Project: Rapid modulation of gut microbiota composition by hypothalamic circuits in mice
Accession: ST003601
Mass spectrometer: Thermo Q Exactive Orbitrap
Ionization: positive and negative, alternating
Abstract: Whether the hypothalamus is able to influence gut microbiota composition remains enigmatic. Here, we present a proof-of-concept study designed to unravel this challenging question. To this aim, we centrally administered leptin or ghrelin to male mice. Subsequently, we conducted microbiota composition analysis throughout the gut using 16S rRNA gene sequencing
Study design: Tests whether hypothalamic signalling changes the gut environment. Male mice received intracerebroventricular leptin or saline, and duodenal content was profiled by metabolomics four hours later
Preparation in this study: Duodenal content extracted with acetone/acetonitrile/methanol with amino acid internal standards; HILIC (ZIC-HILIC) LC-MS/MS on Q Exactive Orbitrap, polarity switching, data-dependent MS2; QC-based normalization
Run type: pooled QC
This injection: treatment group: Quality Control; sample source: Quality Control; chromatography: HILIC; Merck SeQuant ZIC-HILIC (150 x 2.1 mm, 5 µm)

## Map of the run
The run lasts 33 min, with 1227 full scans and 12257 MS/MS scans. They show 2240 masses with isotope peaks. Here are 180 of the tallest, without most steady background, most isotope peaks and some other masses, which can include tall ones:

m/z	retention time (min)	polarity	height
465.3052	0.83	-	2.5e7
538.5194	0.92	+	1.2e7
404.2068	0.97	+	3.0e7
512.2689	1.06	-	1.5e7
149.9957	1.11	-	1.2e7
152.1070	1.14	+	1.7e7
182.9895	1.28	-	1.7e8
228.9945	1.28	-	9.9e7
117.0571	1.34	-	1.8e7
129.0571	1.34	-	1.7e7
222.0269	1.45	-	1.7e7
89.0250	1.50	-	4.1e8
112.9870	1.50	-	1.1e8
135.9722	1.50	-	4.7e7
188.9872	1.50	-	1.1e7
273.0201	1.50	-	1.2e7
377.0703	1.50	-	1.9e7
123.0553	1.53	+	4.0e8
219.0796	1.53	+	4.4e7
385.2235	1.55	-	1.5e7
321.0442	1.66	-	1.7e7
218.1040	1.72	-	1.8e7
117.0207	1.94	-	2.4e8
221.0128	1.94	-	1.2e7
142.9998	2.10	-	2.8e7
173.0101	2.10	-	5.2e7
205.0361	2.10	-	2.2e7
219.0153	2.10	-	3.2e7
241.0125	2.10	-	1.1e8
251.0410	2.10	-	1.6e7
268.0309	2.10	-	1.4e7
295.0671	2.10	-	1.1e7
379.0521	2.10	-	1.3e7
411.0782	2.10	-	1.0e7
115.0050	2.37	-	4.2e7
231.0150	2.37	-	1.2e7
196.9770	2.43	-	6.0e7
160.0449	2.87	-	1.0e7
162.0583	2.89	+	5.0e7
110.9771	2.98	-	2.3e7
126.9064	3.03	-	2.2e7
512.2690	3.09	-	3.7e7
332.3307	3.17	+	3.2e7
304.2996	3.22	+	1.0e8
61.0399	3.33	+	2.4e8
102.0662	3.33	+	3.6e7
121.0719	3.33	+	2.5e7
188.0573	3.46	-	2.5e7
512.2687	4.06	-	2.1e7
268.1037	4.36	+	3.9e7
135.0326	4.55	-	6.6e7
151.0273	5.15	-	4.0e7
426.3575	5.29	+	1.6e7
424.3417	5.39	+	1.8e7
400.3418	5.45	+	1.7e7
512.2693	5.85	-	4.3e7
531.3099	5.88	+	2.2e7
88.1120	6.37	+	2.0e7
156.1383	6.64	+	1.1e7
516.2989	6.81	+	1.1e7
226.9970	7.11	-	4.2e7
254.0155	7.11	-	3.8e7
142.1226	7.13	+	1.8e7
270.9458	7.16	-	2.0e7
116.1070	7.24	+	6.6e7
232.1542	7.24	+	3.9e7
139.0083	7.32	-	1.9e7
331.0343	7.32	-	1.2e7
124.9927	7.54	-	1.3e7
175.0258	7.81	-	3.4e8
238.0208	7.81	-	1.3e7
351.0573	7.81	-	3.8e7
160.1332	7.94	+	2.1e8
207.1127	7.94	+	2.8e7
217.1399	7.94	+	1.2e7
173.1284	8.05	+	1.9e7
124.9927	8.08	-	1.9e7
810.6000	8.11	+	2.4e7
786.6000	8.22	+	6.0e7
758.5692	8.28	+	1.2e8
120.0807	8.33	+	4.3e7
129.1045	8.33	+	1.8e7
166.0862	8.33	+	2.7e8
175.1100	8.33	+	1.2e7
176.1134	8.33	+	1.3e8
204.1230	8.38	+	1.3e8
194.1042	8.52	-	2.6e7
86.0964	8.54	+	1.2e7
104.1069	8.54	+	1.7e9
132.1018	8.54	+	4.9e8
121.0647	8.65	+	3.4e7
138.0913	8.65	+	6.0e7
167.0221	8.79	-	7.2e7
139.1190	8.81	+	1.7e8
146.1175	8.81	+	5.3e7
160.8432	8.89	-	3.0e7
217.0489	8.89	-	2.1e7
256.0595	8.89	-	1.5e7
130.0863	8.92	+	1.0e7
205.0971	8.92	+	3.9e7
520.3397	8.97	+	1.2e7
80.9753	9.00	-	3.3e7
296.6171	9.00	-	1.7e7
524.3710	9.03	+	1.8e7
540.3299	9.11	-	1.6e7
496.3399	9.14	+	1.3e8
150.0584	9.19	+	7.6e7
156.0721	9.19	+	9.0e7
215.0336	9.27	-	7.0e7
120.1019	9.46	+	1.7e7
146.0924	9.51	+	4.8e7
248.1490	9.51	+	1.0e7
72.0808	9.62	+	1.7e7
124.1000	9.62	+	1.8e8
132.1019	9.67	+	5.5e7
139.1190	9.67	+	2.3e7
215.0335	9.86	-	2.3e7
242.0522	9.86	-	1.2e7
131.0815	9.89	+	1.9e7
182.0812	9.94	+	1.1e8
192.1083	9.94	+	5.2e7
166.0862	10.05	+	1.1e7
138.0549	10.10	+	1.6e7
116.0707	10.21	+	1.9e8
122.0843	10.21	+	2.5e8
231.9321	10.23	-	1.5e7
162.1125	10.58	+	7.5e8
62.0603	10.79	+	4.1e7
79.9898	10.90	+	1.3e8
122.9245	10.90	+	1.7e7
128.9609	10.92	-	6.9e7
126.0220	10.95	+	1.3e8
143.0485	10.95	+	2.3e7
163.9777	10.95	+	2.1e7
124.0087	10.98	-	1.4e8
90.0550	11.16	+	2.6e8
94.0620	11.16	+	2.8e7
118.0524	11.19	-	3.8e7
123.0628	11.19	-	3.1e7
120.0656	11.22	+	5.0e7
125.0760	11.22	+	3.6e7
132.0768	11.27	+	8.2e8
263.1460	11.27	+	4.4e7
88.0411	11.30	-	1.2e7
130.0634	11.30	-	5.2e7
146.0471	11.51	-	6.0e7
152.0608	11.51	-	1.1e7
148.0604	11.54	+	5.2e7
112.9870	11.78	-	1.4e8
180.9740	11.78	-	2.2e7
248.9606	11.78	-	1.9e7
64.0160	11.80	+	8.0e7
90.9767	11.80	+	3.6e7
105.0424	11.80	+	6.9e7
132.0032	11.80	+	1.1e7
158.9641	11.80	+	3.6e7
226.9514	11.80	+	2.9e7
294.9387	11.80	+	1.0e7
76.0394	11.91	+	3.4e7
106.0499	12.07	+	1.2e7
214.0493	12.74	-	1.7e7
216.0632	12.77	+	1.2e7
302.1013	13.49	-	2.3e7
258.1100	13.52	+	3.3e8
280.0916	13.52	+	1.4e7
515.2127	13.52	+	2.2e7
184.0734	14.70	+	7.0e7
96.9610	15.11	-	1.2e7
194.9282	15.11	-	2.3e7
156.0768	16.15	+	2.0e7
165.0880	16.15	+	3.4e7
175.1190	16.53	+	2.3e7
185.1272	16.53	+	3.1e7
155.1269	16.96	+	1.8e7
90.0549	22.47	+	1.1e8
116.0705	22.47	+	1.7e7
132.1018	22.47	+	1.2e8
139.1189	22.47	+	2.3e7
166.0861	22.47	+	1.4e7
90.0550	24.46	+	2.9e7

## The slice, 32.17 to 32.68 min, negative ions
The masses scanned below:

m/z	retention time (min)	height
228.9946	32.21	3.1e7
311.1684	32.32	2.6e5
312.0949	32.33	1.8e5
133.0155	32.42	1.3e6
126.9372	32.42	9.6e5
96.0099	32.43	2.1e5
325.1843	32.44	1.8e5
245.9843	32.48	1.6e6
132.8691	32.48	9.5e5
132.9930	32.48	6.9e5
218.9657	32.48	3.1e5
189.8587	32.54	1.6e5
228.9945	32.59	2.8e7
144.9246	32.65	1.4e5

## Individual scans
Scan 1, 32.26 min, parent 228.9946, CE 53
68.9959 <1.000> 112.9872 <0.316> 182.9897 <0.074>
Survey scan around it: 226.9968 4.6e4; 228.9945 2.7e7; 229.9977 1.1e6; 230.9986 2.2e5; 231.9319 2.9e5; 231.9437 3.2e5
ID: Best ion formula, uncertain: C4H3F6O4-. Confidence 0.84.
Assigned peaks: 68.9959 CF3-; 182.9897 C3HF6O2- (CH2O2 lost)

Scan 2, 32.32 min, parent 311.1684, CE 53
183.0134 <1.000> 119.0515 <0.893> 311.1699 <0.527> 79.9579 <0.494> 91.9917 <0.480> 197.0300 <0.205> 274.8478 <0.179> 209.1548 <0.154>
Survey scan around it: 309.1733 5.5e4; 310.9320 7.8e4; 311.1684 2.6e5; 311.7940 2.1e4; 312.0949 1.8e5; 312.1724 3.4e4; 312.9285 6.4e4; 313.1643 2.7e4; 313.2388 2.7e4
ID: Composition C17H27O3S-; not identified further. A better scan would help confirm this.

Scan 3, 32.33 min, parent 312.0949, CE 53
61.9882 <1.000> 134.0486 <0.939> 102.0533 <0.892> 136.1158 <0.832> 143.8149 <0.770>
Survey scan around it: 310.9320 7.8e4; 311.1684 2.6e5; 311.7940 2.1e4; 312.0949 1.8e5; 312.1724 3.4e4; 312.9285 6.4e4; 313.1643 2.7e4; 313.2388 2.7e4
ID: Best ion formula, uncertain: C11H14N5O6-.

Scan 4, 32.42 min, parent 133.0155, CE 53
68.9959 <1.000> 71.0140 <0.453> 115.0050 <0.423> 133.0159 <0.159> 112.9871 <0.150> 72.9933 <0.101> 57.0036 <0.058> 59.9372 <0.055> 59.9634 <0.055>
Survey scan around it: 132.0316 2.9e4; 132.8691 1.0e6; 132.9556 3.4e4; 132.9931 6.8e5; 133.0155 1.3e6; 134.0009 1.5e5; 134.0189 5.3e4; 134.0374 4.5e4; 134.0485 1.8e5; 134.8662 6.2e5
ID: Neutral losses: H2O to 115.0050. No formula scored well. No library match. The spectrum may be mixed.

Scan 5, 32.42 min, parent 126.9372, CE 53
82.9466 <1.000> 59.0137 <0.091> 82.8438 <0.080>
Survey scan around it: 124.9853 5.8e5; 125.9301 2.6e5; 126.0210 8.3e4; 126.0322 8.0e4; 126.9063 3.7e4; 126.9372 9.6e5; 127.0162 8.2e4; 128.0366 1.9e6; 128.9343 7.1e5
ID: Reads as inorganic or metal-containing ion. A better scan would help confirm this. Confidence 0.78.

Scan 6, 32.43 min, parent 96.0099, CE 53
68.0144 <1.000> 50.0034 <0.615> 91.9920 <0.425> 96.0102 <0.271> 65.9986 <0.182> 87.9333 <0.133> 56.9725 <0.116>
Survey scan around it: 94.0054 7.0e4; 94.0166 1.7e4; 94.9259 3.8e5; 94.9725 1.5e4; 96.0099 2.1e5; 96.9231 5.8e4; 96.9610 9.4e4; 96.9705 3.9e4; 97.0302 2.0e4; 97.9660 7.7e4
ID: Neutral losses: CO to 68.0144, CH2O to 65.9986, CH2O2 to 50.0034. No formula scored well. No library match.

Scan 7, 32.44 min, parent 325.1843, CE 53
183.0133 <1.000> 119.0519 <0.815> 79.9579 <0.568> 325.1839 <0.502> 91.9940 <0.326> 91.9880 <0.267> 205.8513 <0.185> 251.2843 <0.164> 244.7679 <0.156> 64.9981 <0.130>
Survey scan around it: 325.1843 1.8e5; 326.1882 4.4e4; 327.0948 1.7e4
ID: Likely formula C18H30O3S ([M-H]-, ion C18H29O3S-). Confidence 0.92. Likely class: Benzene and substituted derivatives. A better scan would help confirm this.
Assigned peaks: 183.0133 C8H7O3S-; 325.1839 C18H29O3S- (precursor)
Ranked candidates for C18H30O3S [M-H]-: 4-dodecan-3-ylbenzenesulfonic acid, CCCCCCCCCC(CC)c1ccc(S(=O)(=O)O)cc1 (0.12); 2-dodecan-3-ylbenzenesulfonic acid, CCCCCCCCCC(CC)c1ccccc1S(=O)(=O)O (0.05); 4-dodecan-2-ylbenzenesulfonic acid, CCCCCCCCCCC(C)c1ccc(S(=O)(=O)O)cc1 (0.04); other (0.79)

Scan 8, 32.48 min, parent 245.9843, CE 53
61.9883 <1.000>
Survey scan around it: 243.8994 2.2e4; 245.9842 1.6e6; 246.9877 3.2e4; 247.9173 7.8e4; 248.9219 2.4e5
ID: Ranked ion formulas (unconfirmed): C4H9NO7PS- 0.64. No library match.

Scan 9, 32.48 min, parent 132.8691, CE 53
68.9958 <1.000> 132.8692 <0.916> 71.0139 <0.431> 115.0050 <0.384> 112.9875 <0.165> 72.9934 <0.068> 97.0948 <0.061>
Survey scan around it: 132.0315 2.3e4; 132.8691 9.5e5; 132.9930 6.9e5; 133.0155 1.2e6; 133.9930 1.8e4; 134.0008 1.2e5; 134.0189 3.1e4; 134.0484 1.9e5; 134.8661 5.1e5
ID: No formula scored well. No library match. The spectrum may be mixed.

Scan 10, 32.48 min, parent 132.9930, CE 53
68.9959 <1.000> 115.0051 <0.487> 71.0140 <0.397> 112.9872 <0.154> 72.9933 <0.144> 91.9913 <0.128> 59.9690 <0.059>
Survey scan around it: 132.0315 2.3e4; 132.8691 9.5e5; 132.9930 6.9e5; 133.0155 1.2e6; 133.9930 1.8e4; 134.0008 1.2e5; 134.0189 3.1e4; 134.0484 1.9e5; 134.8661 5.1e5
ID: No formula scored well. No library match. The spectrum may be mixed.

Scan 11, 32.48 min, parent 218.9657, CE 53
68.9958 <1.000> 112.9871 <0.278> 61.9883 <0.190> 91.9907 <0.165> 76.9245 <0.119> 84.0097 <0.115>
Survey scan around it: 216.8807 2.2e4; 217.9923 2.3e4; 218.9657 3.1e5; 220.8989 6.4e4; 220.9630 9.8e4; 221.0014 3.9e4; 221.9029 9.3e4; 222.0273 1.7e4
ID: Best ion formula, uncertain: C3H2ClF6O2-. Confidence 0.84.
Assigned peaks: 68.9958 CF3-

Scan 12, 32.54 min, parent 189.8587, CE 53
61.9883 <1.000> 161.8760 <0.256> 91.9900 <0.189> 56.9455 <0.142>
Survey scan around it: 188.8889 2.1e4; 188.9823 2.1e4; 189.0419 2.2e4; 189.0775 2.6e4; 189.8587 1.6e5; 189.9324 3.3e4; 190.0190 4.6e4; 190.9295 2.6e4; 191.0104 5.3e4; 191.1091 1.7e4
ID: Reads as inorganic or metal-containing ion. A better scan would help confirm this. Confidence 0.78.

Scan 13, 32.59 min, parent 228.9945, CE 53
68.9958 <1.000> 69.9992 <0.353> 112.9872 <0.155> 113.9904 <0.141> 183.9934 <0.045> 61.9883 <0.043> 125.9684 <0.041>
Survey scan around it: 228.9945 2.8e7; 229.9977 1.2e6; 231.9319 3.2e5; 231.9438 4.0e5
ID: Composition C4H3F6O4-; not identified further. Confidence 0.97. Likely class: Organooxygen compounds. A better scan would help confirm this.
Assigned peaks: 68.9958 CF3-

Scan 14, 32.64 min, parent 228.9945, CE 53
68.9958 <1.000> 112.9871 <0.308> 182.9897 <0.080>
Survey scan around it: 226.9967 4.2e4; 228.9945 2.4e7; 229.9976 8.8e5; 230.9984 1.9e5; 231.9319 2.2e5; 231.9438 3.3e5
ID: Best ion formula, uncertain: C4H3F6O4-. Confidence 0.84.
Assigned peaks: 68.9958 CF3-; 182.9897 C3HF6O2- (CH2O2 lost)

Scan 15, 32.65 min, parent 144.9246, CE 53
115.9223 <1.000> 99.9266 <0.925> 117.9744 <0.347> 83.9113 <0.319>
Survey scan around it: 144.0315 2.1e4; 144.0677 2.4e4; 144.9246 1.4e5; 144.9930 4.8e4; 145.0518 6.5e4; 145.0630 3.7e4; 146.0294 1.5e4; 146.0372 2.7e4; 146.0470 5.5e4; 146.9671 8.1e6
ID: Reads as inorganic or metal-containing ion. Confidence 0.65. The spectrum may be mixed.

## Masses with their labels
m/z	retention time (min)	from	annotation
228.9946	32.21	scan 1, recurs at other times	tentatively C4H3F6O4- (perhaps background, or a peak's tail)
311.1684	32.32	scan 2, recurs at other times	probably C17H27O3S- (perhaps background, or a peak's tail)
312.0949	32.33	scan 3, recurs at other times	tentatively C11H14N5O6- (perhaps background, or a peak's tail)
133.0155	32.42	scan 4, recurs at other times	unknown (perhaps background, or a peak's tail)
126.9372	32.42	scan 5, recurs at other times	probably an inorganic or metal-containing ion (perhaps background, or a peak's tail)
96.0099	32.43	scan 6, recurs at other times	unknown (perhaps background, or a peak's tail)
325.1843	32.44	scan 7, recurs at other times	probably C18H30O3S [M-H]- (perhaps background, or a peak's tail)
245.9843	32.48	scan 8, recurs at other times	unknown (perhaps background, or a peak's tail)
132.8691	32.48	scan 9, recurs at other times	unknown (perhaps background, or a peak's tail)
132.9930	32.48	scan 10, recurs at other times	unknown (perhaps background, or a peak's tail)
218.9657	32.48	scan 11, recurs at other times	tentatively C3H2ClF6O2- (perhaps background, or a peak's tail)
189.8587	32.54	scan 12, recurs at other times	probably an inorganic or metal-containing ion (perhaps background, or a peak's tail)
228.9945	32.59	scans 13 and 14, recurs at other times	probably C4H3F6O4- (perhaps background, or a peak's tail)
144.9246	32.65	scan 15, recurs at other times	probably an inorganic or metal-containing ion (perhaps background, or a peak's tail)